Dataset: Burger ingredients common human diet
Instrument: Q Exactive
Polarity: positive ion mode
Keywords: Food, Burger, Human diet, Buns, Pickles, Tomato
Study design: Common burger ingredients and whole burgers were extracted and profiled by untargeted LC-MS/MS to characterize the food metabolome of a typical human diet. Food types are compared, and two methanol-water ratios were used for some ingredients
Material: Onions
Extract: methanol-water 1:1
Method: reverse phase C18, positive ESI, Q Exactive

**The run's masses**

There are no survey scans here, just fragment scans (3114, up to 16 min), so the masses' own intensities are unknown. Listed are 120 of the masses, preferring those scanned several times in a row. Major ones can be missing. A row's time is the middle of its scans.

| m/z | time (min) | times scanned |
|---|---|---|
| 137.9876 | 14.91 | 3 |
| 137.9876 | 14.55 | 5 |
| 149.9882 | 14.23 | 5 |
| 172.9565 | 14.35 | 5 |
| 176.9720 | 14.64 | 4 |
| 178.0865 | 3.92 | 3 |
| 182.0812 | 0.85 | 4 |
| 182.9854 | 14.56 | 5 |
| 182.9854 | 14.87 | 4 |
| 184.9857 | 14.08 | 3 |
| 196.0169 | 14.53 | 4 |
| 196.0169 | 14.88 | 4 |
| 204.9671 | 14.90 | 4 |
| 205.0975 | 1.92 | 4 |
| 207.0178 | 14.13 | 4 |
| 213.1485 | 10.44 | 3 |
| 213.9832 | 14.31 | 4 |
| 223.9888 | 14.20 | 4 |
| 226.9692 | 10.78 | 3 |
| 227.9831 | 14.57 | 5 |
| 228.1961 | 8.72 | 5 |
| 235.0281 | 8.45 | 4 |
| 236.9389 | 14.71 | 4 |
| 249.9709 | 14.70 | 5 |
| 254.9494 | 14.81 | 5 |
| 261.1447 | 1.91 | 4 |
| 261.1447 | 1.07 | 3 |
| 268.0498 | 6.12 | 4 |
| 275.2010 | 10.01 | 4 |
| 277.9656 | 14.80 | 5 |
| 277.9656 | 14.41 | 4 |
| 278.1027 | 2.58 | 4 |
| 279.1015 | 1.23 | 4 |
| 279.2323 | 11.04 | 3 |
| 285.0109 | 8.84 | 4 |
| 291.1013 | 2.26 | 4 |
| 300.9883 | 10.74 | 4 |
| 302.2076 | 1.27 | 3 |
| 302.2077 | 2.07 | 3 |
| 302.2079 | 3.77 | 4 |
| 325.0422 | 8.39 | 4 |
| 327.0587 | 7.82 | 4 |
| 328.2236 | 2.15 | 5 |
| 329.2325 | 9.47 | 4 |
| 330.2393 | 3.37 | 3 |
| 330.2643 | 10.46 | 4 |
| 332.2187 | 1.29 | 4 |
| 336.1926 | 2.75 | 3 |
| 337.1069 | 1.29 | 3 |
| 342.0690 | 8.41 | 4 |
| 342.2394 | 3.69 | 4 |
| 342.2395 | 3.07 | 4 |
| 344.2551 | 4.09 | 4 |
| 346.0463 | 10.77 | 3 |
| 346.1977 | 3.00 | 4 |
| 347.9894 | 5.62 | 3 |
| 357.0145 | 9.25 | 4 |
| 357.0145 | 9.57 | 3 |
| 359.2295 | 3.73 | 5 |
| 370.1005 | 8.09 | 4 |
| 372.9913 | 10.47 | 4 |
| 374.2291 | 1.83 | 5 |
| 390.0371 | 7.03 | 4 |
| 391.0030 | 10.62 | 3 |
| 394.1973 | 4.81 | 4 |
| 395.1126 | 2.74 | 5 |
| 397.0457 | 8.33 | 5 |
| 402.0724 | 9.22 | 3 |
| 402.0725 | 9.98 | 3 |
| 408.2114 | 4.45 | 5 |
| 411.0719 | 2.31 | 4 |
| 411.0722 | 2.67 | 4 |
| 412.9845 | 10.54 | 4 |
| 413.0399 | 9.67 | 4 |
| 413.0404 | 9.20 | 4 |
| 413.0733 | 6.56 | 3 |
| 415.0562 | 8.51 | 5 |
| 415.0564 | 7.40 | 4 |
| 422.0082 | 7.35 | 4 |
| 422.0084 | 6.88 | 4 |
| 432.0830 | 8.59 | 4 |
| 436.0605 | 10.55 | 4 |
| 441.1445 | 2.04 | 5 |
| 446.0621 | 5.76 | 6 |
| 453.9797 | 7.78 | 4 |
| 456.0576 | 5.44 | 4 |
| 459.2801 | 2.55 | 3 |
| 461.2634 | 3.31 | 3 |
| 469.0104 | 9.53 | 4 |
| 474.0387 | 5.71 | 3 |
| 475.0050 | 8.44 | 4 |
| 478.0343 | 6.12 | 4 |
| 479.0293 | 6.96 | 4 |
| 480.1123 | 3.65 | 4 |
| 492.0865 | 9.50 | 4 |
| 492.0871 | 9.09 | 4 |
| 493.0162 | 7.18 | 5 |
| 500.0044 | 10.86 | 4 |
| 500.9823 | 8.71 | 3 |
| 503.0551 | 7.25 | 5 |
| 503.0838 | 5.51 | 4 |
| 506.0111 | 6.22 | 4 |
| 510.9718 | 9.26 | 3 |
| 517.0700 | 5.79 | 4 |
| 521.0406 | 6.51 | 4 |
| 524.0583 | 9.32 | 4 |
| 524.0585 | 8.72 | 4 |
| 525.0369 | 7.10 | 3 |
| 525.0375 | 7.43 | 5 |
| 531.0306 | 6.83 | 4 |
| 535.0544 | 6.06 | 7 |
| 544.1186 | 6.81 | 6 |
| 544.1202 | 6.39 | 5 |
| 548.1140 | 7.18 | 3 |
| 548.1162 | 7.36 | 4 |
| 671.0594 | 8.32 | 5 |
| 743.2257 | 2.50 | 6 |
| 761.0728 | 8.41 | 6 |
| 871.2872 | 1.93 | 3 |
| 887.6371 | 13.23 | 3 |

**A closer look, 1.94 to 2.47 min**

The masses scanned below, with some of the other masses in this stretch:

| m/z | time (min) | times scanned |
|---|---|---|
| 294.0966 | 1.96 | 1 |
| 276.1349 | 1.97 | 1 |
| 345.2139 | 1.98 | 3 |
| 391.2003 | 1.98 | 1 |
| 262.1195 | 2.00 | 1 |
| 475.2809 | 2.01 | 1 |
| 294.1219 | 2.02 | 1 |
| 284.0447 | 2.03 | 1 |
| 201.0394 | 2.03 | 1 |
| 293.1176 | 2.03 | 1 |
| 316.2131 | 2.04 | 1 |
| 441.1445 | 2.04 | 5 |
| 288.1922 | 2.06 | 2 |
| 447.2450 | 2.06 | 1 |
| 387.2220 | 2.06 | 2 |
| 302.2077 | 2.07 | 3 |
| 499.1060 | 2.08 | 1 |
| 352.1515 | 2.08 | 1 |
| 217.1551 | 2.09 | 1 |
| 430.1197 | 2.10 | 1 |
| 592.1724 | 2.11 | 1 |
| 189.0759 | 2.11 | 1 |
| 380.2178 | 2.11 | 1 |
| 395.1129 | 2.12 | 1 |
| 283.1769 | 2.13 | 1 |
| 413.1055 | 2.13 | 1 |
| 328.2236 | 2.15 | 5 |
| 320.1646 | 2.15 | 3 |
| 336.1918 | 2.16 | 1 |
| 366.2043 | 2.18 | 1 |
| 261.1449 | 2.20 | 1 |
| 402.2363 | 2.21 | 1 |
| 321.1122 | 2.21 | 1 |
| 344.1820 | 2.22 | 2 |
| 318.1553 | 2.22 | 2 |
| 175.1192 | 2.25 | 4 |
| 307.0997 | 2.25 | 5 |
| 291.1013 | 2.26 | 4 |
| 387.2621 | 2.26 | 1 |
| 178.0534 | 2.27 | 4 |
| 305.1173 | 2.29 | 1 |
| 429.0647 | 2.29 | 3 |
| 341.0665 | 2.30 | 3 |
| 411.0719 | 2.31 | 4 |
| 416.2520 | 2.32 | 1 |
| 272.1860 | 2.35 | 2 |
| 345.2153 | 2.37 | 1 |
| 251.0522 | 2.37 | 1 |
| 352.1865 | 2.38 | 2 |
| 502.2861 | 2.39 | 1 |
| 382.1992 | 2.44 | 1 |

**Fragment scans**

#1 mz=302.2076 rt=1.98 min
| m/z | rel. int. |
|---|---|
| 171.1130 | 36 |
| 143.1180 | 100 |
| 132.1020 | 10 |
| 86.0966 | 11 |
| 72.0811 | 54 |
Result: Likely formula C14H27N3O4 ([M+H]+, ion C14H28N3O4+). Estimated probability 0.99.
Annotated peaks:
- 72.0811 = C4H10N+
- 86.0966 = C5H12N+
- 132.1020 = C6H14NO2+
- 143.1180 = C7H15N2O+
- 171.1130 = C8H15N2O2+
Possible structures for C14H27N3O4 [M+H]+ (probability):
- Ala-Val-Ile, CCC(C)C(NC(=O)C(NC(=O)C(C)N)C(C)C)C(=O)O, p=0.18
- Ala-Val-Leu, CC(C)CC(NC(=O)C(NC(=O)C(C)N)C(C)C)C(=O)O, p=0.12
- something else, p=0.70

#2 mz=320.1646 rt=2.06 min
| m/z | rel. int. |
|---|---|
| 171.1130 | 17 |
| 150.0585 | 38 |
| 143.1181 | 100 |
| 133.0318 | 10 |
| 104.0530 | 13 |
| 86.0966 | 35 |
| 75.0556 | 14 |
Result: Likely formula C13H25N3O4S ([M+H]+, ion C13H26N3O4S+). Estimated probability 0.97.
Annotated peaks:
- 75.0556 = C2H7N2O+
- 86.0966 = C5H12N+
- 104.0530 = C4H10NS+
- 133.0318 = C5H9O2S+
- 143.1181 = C7H15N2O+
- 150.0585 = C5H12NO2S+
- 171.1130 = C8H15N2O2+
Possible structures for C13H25N3O4S [M+H]+ (probability):
- Gly-Ile-Met, CCC(C)C(NC(=O)CN)C(=O)NC(CCSC)C(=O)O, p=0.18
- something else, p=0.82

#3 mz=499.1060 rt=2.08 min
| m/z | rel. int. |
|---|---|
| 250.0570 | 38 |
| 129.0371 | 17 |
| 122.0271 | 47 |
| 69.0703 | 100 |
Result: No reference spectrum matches. Ranked ion formulas (unconfirmed): C17H27N2O11S2+, score 0.17. Fragments with one fitting formula: 69.0703 C5H9+.

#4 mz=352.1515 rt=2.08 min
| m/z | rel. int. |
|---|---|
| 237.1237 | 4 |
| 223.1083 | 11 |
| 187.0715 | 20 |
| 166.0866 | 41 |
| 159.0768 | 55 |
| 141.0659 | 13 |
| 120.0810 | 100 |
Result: Tentatively Ala-Asp-Phe, CC(N)C(=O)NC(CC(=O)O)C(=O)NC(Cc1ccccc1)C(=O)O or a related isomer (C16H21N3O6, [M+H]+). Estimated probability 0.63.
Annotated peaks:
- 120.0810 = C8H10N+
- 141.0659 = C6H9N2O2+
- 159.0768 = C6H11N2O3+
- 166.0866 = C9H12NO2+
- 187.0715 = C7H11N2O4+
- 223.1083 = C11H15N2O3+
- 237.1237 = C12H17N2O3+

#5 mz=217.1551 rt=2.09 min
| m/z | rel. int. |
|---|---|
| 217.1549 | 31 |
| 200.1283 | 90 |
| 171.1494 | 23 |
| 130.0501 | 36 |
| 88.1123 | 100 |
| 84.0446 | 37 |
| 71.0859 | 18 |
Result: Likely formula C10H20N2O3 ([M+H]+, ion C10H21N2O3+). Estimated probability 1.00.
Annotated peaks:
- 71.0859 = C5H11+
- 84.0446 = C4H6NO+
- 88.1123 = C5H14N+
- 130.0501 = C5H8NO3+
- 171.1494 = C9H19N2O+
- 200.1283 = C10H18NO3+
- 217.1549 = C10H21N2O3+ precursor
Possible structures for C10H20N2O3 [M+H]+ (probability):
- 2-amino-5-oxo-5-(pentylamino)pentanoic acid, CCCCCNC(=O)CCC(N)C(=O)O, p=0.17
- CC(C)CCNC(=O)CCC(N)C(=O)O (in silico), p=0.08
- 2-amino-5-(2-methylbutylamino)-5-oxopentanoic acid, CCC(C)CNC(=O)CCC(N)C(=O)O (in silico), p=0.05
- something else, p=0.70

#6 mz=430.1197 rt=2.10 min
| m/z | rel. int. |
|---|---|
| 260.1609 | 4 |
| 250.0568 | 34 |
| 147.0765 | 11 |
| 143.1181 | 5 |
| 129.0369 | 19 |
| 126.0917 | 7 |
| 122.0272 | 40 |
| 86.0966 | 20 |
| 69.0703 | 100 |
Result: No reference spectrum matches. Ranked ion formulas (unconfirmed): C17H25N3O6PS+, score 0.17. Mass differences fit C6H12O6 to 250.0568. Fragments with one fitting formula: 147.0765 C5H11N2O3+, 126.0917 C7H12NO+, 86.0966 C5H12N+, 69.0703 C5H9+. Often a marker: 86.0966 (leucine or isoleucine immonium); isomers are possible.

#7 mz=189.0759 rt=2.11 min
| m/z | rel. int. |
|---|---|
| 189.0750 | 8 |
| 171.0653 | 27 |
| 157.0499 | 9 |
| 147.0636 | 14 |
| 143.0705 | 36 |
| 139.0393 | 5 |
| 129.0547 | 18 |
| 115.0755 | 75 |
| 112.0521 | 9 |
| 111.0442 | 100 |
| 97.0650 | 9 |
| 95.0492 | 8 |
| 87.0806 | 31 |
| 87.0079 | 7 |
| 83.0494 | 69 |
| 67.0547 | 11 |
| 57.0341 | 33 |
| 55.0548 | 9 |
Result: Likely formula C8H12O5 ([M+H]+, ion C8H13O5+). Estimated probability 0.79.
Annotated peaks:
- 55.0548 = C4H7+
- 57.0341 = C3H5O+
- 67.0547 = C5H7+
- 83.0494 = C5H7O+
- 87.0079 = C3H3O3+
- 87.0806 = C5H11O+
- 95.0492 = C6H7O+
- 97.0650 = C6H9O+
- 111.0442 = C6H7O2+
- 115.0755 = C6H11O2+
- 129.0547 = C6H9O3+
- 139.0393 = C7H7O3+
- 143.0705 = C7H11O3+
- 157.0499 = C7H9O4+
- 171.0653 = C8H11O4+
- 189.0750 = C8H13O5+ precursor

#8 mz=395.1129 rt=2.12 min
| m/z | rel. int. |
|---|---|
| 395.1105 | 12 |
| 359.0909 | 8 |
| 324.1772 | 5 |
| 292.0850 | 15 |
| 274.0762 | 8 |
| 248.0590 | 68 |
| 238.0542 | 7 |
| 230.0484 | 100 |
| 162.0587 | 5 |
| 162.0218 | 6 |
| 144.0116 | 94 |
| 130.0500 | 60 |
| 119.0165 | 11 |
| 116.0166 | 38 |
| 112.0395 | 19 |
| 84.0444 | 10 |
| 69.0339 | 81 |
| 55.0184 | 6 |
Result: Best ion formula, uncertain: C14H23N2O9S+. Estimated probability 0.61.
Annotated peaks:
- 55.0184 = C3H3O+
- 69.0339 = C4H5O+
- 84.0444 = C4H6NO+
- 112.0395 = C5H6NO2+
- 116.0166 = C4H6NOS+
- 119.0165 = C4H7O2S+
- 130.0500 = C5H8NO3+
- 144.0116 = C5H6NO2S+
- 162.0218 = C5H8NO3S+
- 162.0587 = C6H12NO2S+
- 230.0484 = C9H12NO4S+
- 238.0542 = C11H12NO3S+
- 248.0590 = C9H14NO5S+
- 292.0850 = C11H18NO6S+
- 359.0909 = C14H19N2O7S+
- 395.1105 = C14H23N2O9S+ precursor

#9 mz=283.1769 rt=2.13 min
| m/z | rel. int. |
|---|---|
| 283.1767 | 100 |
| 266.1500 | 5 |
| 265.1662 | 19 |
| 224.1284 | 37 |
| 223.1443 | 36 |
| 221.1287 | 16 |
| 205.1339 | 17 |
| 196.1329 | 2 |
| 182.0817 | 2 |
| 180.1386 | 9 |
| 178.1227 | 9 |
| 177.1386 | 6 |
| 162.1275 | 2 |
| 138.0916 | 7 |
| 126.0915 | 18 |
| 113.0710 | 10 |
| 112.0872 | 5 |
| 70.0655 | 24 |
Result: Likely formula C13H22N4O3 ([M+H]+, ion C13H23N4O3+). Estimated probability 0.82.
Annotated peaks:
- 70.0655 = C4H8N+
- 112.0872 = C5H10N3+
- 113.0710 = C5H9N2O+
- 126.0915 = C7H12NO+
- 138.0916 = C8H12NO+
- 162.1275 = C11H16N+
- 177.1386 = C11H17N2+
- 178.1227 = C11H16NO+
- 180.1386 = C11H18NO+
- 182.0817 = C9H12NO3+
- 196.1329 = C11H18NO2+
- 205.1339 = C12H17N2O+
- 221.1287 = C12H17N2O2+
- 223.1443 = C12H19N2O2+
- 224.1284 = C12H18NO3+
- 265.1662 = C13H21N4O2+
- 266.1500 = C13H20N3O3+
- 283.1767 = C13H23N4O3+ precursor

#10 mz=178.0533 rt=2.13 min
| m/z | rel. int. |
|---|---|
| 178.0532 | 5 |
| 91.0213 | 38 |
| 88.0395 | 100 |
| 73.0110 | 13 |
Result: Likely formula C6H11NO3S ([M+H]+, ion C6H12NO3S+). Estimated probability 0.97. Likely class: Carboxylic acids and derivatives.
Annotated peaks:
- 73.0110 = C3H5S+
- 88.0395 = C3H6NO2+
- 91.0213 = C3H7OS+
- 178.0532 = C6H12NO3S+ precursor
Possible structures for C6H11NO3S [M+H]+ (probability):
- S-(1-Propenyl)-cysteine sulfoxide, CC=C[S+]([O-])CC(N)C(=O)O, p=0.32
- 5-methyl-1-oxo-1,4-thiazinane-2-carboxylic acid, CC1C[S+]([O-])C(C(=O)O)CN1, p=0.11
- 5-methyl-1-oxido-1,4-thiazinan-1-ium-3-carboxylic acid, CC1C[S+]([O-])CC(C(=O)O)N1, p=0.06
- something else, p=0.51

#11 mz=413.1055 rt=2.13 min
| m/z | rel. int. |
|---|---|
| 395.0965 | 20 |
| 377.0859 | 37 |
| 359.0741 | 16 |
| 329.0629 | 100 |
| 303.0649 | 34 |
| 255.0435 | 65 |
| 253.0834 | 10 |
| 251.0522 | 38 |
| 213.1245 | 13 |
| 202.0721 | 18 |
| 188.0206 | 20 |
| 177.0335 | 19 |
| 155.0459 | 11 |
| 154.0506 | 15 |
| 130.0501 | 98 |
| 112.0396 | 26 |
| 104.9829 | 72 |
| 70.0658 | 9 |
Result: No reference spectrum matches. No formula scored well. Mass differences fit 3 H2O to 359.0741, C6H10O5 to 251.0522. Fragments with one fitting formula: 155.0459 C6H7N2O3+, 154.0506 C7H8NO3+, 130.0501 C5H8NO3+, 112.0396 C5H6NO2+, 70.0658 C4H8N+.

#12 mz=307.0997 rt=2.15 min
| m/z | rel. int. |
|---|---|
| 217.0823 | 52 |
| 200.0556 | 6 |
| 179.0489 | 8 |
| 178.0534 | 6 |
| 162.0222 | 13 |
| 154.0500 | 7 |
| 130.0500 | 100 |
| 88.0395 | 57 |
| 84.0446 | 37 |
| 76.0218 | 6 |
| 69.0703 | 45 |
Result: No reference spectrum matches. No formula scored well. Fragments with one fitting formula: 154.0500 C7H8NO3+, 130.0500 C5H8NO3+, 88.0395 C3H6NO2+, 84.0446 C4H6NO+, 69.0703 C5H9+. Often a marker: 84.0446 (glutamate or glutamine fragment); isomers are possible.

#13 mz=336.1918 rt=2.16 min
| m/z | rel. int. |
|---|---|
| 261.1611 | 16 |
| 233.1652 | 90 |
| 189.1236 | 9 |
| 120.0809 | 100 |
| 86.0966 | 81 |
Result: Tentatively Phe-Leu-Gly, CC(C)CC(NC(=O)C(N)Cc1ccccc1)C(=O)NCC(=O)O or a related isomer (C17H25N3O4, [M+H]+). Estimated probability 0.51.
Annotated peaks:
- 86.0966 = C5H12N+
- 120.0809 = C8H10N+
- 189.1236 = C8H17N2O3+
- 233.1652 = C14H21N2O+
Possible structures for C17H25N3O4 [M+H]+ (probability):
- Phe-Leu-Gly, CC(C)CC(NC(=O)C(N)Cc1ccccc1)C(=O)NCC(=O)O, p=0.13
- Phe-Ile-Gly, CCC(C)C(NC(=O)C(N)Cc1ccccc1)C(=O)NCC(=O)O, p=0.08
- something else, p=0.79

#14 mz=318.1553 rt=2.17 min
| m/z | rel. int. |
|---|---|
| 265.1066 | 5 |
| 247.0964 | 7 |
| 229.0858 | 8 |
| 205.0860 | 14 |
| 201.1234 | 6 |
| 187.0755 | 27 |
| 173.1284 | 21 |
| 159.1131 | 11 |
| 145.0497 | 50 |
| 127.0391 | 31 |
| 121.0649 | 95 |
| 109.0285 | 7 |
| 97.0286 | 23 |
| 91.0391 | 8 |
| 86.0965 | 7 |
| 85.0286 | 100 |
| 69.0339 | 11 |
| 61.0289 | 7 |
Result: Ion formula C14H24NO7+; adduct and structure open. Estimated probability 1.00.
Annotated peaks:
- 61.0289 = C2H5O2+
- 69.0339 = C4H5O+
- 85.0286 = C4H5O2+
- 91.0391 = C3H7O3+
- 97.0286 = C5H5O2+
- 109.0285 = C6H5O2+
- 121.0649 = C8H9O+
- 127.0391 = C6H7O3+
- 145.0497 = C6H9O4+
- 187.0755 = C12H11O2+
- 205.0860 = C12H13O3+
- 229.0858 = C14H13O3+
- 247.0964 = C14H15O4+
- 265.1066 = C14H17O5+

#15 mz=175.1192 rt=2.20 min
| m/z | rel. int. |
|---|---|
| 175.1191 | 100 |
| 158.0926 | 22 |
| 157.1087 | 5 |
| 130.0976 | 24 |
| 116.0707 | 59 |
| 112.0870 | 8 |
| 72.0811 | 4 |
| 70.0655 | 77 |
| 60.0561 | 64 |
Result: Putatively Arginine (C6H14N4O2, [M+H]+): N=C(N)NCCCC(N)C(=O)O.
Annotated peaks:
- 70.0655 = C4H8N+
- 72.0811 = C4H10N+
- 112.0870 = C5H10N3+
- 116.0707 = C5H10NO2+
- 130.0976 = C5H12N3O+
- 157.1087 = C6H13N4O+
- 158.0926 = C6H12N3O2+
- 175.1191 = C6H15N4O2+ precursor

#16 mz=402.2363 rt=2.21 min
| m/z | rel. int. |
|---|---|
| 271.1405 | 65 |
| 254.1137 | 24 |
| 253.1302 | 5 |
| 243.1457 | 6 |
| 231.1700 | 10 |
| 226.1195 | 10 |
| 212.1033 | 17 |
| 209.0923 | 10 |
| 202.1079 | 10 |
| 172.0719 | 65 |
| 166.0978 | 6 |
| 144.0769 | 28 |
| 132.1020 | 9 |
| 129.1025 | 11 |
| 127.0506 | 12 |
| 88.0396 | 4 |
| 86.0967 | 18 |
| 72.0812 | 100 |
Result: Likely formula C17H31N5O6 ([M+H]+, ion C17H32N5O6+). Estimated probability 0.91.
Annotated peaks:
- 72.0812 = C4H10N+
- 86.0967 = C5H12N+
- 88.0396 = C3H6NO2+
- 127.0506 = C5H7N2O2+
- 129.1025 = C6H13N2O+
- 132.1020 = C6H14NO2+
- 144.0769 = C5H10N3O2+
- 166.0978 = C8H12N3O+
- 172.0719 = C6H10N3O3+
- 202.1079 = C9H16NO4+
- 209.0923 = C10H13N2O3+
- 212.1033 = C9H14N3O3+
- 226.1195 = C10H16N3O3+
- 231.1700 = C11H23N2O3+
- 243.1457 = C10H19N4O3+
- 253.1302 = C11H17N4O3+
- 254.1137 = C11H16N3O4+
- 271.1405 = C11H19N4O4+
Possible structures for C17H31N5O6 [M+H]+ (probability):
- CC(C)CC(NC(=O)C(NC(=O)C(CC(N)=O)NC(=O)CN)C(C)C)C(=O)O (in silico), p=0.09
- CCC(C)C(NC(=O)C(NC(=O)C(CC(N)=O)NC(=O)CN)C(C)C)C(=O)O (in silico), p=0.03
- something else, p=0.88

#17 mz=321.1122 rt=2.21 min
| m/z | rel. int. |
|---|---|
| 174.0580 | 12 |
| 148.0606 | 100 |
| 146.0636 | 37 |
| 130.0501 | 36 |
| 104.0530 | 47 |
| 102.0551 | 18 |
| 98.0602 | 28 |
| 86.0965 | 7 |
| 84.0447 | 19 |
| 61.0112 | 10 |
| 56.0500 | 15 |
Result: Likely formula C12H20N2O6S ([M+H]+, ion C12H21N2O6S+). Estimated probability 0.99.
Annotated peaks:
- 56.0500 = C3H6N+
- 61.0112 = C2H5S+
- 84.0447 = C4H6NO+
- 86.0965 = C5H12N+
- 98.0602 = C5H8NO+
- 102.0551 = C4H8NO2+
- 104.0530 = C4H10NS+
- 130.0501 = C5H8NO3+
- 146.0636 = C6H12NOS+
- 148.0606 = C5H10NO4+
- 174.0580 = C7H12NO2S+
Possible structures for C12H20N2O6S [M+H]+ (probability):
- CSCCC(NC(C)=O)C(=O)NC(CCC(=O)O)C(=O)O (in silico), p=0.23
- something else, p=0.77

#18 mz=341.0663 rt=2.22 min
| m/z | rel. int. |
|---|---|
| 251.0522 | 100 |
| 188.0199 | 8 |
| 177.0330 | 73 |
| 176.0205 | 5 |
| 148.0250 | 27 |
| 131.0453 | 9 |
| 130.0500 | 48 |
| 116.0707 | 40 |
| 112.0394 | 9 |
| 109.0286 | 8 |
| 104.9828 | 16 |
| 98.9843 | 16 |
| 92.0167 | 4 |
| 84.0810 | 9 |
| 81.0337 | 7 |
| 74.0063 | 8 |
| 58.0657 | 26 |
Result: Best ion formula, uncertain: C11H21N2O4S3+. Estimated probability 0.65.
Annotated peaks:
- 58.0657 = C3H8N+
- 74.0063 = C2H4NS+
- 81.0337 = C5H5O+
- 84.0810 = C5H10N+
- 92.0167 = C2H6NOS+
- 104.9828 = C3H5S2+
- 109.0286 = C6H5O2+
- 112.0394 = C5H6NO2+
- 116.0707 = C5H10NO2+
- 130.0500 = C5H8NO3+
- 131.0453 = C4H7N2O3+
- 148.0250 = C5H10NS2+
- 176.0205 = C6H10NOS2+
- 177.0330 = C5H9N2O3S+
- 188.0199 = C7H10NOS2+
- 251.0522 = C8H15N2O3S2+

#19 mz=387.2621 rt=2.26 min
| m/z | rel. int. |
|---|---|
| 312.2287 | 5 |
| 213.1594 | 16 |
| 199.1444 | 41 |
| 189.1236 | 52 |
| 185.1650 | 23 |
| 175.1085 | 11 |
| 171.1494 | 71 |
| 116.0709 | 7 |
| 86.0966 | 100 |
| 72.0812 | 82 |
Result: Likely formula C18H34N4O5 ([M+H]+, ion C18H35N4O5+). Estimated probability 0.99.
Annotated peaks:
- 72.0812 = C4H10N+
- 86.0966 = C5H12N+
- 116.0709 = C5H10NO2+
- 171.1494 = C9H19N2O+
- 175.1085 = C7H15N2O3+
- 185.1650 = C10H21N2O+
- 189.1236 = C8H17N2O3+
- 199.1444 = C10H19N2O2+
- 213.1594 = C11H21N2O2+
- 312.2287 = C16H30N3O3+

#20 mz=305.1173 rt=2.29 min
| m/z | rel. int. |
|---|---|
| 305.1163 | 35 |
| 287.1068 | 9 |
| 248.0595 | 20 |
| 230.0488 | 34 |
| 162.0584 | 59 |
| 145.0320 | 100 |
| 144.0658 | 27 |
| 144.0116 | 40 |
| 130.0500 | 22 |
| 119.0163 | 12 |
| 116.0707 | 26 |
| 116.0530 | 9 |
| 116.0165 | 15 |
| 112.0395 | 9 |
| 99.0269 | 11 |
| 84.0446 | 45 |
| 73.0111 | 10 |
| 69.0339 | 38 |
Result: Likely formula C12H20N2O5S ([M+H]+, ion C12H21N2O5S+). Estimated probability 0.95.
Annotated peaks:
- 69.0339 = C4H5O+
- 73.0111 = C3H5S+
- 84.0446 = C4H6NO+
- 99.0269 = C5H7S+
- 112.0395 = C5H6NO2+
- 116.0165 = C4H6NOS+
- 116.0530 = C5H10NS+
- 116.0707 = C5H10NO2+
- 119.0163 = C4H7O2S+
- 130.0500 = C5H8NO3+
- 144.0116 = C5H6NO2S+
- 144.0658 = C6H10NO3+
- 145.0320 = C6H9O2S+
- 162.0584 = C6H12NO2S+
- 230.0488 = C9H12NO4S+
- 248.0595 = C9H14NO5S+
- 287.1068 = C12H19N2O4S+
- 305.1163 = C12H21N2O5S+ precursor

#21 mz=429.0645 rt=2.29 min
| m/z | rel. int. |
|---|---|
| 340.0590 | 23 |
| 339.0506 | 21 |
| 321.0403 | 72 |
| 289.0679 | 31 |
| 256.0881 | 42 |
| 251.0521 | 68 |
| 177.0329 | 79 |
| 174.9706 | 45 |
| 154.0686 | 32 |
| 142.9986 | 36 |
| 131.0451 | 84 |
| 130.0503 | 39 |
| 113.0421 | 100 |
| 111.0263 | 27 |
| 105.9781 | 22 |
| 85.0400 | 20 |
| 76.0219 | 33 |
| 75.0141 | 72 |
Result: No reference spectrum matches. No formula scored well. Fragments with one fitting formula: 130.0503 C5H8NO3+, 85.0400 C3H5N2O+.

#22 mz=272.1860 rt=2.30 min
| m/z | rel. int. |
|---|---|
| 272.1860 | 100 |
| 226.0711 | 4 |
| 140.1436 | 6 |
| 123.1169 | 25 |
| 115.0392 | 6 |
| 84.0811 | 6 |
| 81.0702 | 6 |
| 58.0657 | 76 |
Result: Likely formula C14H25NO4 ([M+H]+, ion C14H26NO4+). Estimated probability 0.98.
Annotated peaks:
- 58.0657 = C3H8N+
- 81.0702 = C6H9+
- 84.0811 = C5H10N+
- 115.0392 = C5H7O3+
- 123.1169 = C9H15+
- 140.1436 = C9H18N+
- 272.1860 = C14H26NO4+ precursor
Possible structures for C14H25NO4 [M+H]+ (probability):
- COC(=O)CCC(=O)OC1CC(C)(C)NC(C)(C)C1, p=0.25
- CC1(C)CC(OC(=O)CCCC(=O)O)CC(C)(C)N1, p=0.23
- CC(CC(=O)OC1CC(C)(C)NC(C)(C)C1)C(=O)O, p=0.04
- something else, p=0.48

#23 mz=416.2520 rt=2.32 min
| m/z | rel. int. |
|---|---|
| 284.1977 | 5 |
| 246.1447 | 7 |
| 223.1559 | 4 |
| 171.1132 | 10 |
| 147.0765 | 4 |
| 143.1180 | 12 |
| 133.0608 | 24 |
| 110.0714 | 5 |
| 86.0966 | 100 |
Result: Likely formula C18H33N5O6 ([M+H]+, ion C18H34N5O6+). Estimated probability 0.95.
Annotated peaks:
- 86.0966 = C5H12N+
- 110.0714 = C5H8N3+
- 133.0608 = C4H9N2O3+
- 143.1180 = C7H15N2O+
- 147.0765 = C5H11N2O3+
- 171.1132 = C8H15N2O2+
- 223.1559 = C11H19N4O+
- 246.1447 = C10H20N3O4+
- 284.1977 = C14H26N3O3+

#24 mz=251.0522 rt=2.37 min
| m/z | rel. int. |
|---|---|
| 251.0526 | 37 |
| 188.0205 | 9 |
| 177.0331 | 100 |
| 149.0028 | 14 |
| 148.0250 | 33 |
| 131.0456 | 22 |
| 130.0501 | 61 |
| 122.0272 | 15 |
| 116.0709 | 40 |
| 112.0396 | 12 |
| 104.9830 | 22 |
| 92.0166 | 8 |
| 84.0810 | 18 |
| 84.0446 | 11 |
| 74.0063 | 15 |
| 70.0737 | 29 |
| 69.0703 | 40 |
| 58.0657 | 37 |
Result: Likely formula C8H14N2O3S2 ([M+H]+, ion C8H15N2O3S2+). Estimated probability 0.86.
Annotated peaks:
- 58.0657 = C3H8N+
- 69.0703 = C5H9+
- 74.0063 = C2H4NS+
- 84.0446 = C4H6NO+
- 84.0810 = C5H10N+
- 92.0166 = C2H6NOS+
- 104.9830 = C3H5S2+
- 112.0396 = C5H6NO2+
- 116.0709 = C5H10NO2+
- 122.0272 = C3H8NO2S+
- 130.0501 = C5H8NO3+
- 131.0456 = C4H7N2O3+
- 148.0250 = C5H10NS2+
- 177.0331 = C5H9N2O3S+
- 188.0205 = C7H10NOS2+
- 251.0526 = C8H15N2O3S2+ precursor
Possible structures for C8H14N2O3S2 [M+H]+ (probability):
- C=CCSSCC(N)C(=O)NCC(=O)O (in silico), p=0.22
- something else, p=0.78

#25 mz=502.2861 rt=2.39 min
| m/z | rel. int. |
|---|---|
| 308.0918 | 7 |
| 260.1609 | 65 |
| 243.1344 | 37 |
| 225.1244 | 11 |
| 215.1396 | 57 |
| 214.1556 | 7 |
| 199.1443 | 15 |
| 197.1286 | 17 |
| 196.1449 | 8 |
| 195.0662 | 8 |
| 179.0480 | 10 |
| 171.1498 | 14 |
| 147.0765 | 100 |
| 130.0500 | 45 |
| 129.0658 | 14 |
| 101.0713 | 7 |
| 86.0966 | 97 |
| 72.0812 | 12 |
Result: Ion formula C22H40N5O8+; adduct and structure open. Estimated probability 0.99.
Annotated peaks:
- 72.0812 = C4H10N+
- 86.0966 = C5H12N+
- 101.0713 = C4H9N2O+
- 129.0658 = C5H9N2O2+
- 130.0500 = C5H8NO3+
- 147.0765 = C5H11N2O3+
- 171.1498 = C9H19N2O+
- 196.1449 = C10H18N3O+
- 197.1286 = C10H17N2O2+
- 199.1443 = C10H19N2O2+
- 214.1556 = C10H20N3O2+
- 215.1396 = C10H19N2O3+
- 225.1244 = C11H17N2O3+
- 243.1344 = C11H19N2O4+
- 260.1609 = C11H22N3O4+

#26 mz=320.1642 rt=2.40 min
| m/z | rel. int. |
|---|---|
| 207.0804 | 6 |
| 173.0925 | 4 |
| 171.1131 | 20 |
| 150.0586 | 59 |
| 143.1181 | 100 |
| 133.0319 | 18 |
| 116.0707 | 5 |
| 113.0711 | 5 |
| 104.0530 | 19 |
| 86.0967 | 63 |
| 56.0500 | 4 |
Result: Likely formula C13H25N3O4S ([M+H]+, ion C13H26N3O4S+). Estimated probability 0.97.
Annotated peaks:
- 56.0500 = C3H6N+
- 86.0967 = C5H12N+
- 104.0530 = C4H10NS+
- 113.0711 = C5H9N2O+
- 116.0707 = C5H10NO2+
- 133.0319 = C5H9O2S+
- 143.1181 = C7H15N2O+
- 150.0586 = C5H12NO2S+
- 171.1131 = C8H15N2O2+
- 173.0925 = C7H13N2O3+
- 207.0804 = C7H15N2O3S+
Possible structures for C13H25N3O4S [M+H]+ (probability):
- Gly-Ile-Met, CCC(C)C(NC(=O)CN)C(=O)NC(CCSC)C(=O)O, p=0.17
- something else, p=0.83

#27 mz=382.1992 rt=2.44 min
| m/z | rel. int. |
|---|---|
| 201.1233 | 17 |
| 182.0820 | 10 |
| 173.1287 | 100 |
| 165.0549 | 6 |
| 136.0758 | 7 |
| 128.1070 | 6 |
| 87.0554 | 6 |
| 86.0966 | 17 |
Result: Likely formula C18H27N3O6 ([M+H]+, ion C18H28N3O6+). Estimated probability 0.98.
Annotated peaks:
- 86.0966 = C5H12N+
- 87.0554 = C3H7N2O+
- 128.1070 = C7H14NO+
- 136.0758 = C8H10NO+
- 165.0549 = C9H9O3+
- 173.1287 = C8H17N2O2+
- 182.0820 = C9H12NO3+
- 201.1233 = C9H17N2O3+
Possible structures for C18H27N3O6 [M+H]+ (probability):
- Ser-Leu-Tyr, CC(C)CC(NC(=O)C(N)CO)C(=O)NC(Cc1ccc(O)cc1)C(=O)O, p=0.06
- Ser-Ile-Tyr, CCC(C)C(NC(=O)C(N)CO)C(=O)NC(Cc1ccc(O)cc1)C(=O)O, p=0.04
- something else, p=0.90

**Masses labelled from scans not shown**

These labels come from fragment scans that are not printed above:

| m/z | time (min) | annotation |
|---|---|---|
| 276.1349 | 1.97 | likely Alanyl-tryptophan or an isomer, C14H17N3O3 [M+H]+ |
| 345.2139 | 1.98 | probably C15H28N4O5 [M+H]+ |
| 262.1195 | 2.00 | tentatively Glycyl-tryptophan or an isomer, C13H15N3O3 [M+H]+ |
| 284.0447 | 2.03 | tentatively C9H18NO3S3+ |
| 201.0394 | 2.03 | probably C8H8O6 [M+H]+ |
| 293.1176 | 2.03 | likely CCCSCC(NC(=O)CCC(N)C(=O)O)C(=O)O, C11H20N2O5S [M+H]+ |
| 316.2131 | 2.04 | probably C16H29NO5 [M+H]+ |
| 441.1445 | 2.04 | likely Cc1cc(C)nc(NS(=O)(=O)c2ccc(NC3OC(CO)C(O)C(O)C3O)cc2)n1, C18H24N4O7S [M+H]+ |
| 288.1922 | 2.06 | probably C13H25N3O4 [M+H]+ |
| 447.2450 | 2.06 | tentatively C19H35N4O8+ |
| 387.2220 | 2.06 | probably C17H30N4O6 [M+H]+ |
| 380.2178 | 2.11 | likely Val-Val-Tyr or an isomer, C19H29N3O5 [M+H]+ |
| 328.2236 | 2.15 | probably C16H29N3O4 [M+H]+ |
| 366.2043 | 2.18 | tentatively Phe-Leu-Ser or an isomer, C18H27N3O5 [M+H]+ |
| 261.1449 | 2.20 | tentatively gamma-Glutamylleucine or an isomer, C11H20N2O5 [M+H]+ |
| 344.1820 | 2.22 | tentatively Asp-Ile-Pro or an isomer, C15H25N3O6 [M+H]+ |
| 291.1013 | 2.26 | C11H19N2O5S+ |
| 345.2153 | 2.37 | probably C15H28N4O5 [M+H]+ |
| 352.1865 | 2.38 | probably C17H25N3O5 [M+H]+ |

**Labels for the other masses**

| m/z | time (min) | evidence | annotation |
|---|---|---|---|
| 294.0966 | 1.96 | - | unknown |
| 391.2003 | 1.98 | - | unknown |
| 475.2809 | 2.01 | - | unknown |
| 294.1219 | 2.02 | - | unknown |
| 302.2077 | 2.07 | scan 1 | probably C14H27N3O4 [M+H]+ |
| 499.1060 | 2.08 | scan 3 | unknown |
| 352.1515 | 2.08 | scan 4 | tentatively Ala-Asp-Phe or an isomer, C16H21N3O6 [M+H]+ |
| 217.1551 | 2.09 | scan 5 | probably C10H20N2O3 [M+H]+ |
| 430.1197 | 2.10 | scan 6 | unknown |
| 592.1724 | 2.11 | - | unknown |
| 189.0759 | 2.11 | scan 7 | probably C8H12O5 [M+H]+ |
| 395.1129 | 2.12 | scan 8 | tentatively C14H23N2O9S+ |
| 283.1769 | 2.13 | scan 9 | probably C13H22N4O3 [M+H]+ |
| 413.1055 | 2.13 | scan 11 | unknown |
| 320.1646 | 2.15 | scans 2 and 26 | probably C13H25N3O4S [M+H]+ |
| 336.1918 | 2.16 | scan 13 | tentatively Phe-Leu-Gly or an isomer, C17H25N3O4 [M+H]+ |
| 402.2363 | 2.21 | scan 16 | probably C17H31N5O6 [M+H]+ |
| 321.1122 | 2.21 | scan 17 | probably C12H20N2O6S [M+H]+ |
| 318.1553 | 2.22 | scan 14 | C14H24NO7+ |
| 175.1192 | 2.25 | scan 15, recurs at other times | putatively Arginine, C6H14N4O2 [M+H]+ (perhaps background, or a peak's tail) |
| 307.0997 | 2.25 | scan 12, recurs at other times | unknown (perhaps background, or a peak's tail) |
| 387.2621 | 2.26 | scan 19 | probably C18H34N4O5 [M+H]+ |
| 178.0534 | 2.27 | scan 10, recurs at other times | probably C6H11NO3S [M+H]+ (perhaps background, or a peak's tail) |
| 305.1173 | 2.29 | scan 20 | probably C12H20N2O5S [M+H]+ |
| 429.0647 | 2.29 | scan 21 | unknown |
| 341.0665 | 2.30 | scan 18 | tentatively C11H21N2O4S3+ |
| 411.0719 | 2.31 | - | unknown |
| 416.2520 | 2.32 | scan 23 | probably C18H33N5O6 [M+H]+ |
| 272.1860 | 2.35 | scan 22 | probably C14H25NO4 [M+H]+ |
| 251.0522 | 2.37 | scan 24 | probably C8H14N2O3S2 [M+H]+ |
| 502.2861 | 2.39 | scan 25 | C22H40N5O8+ |
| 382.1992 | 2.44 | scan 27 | probably C18H27N3O6 [M+H]+ |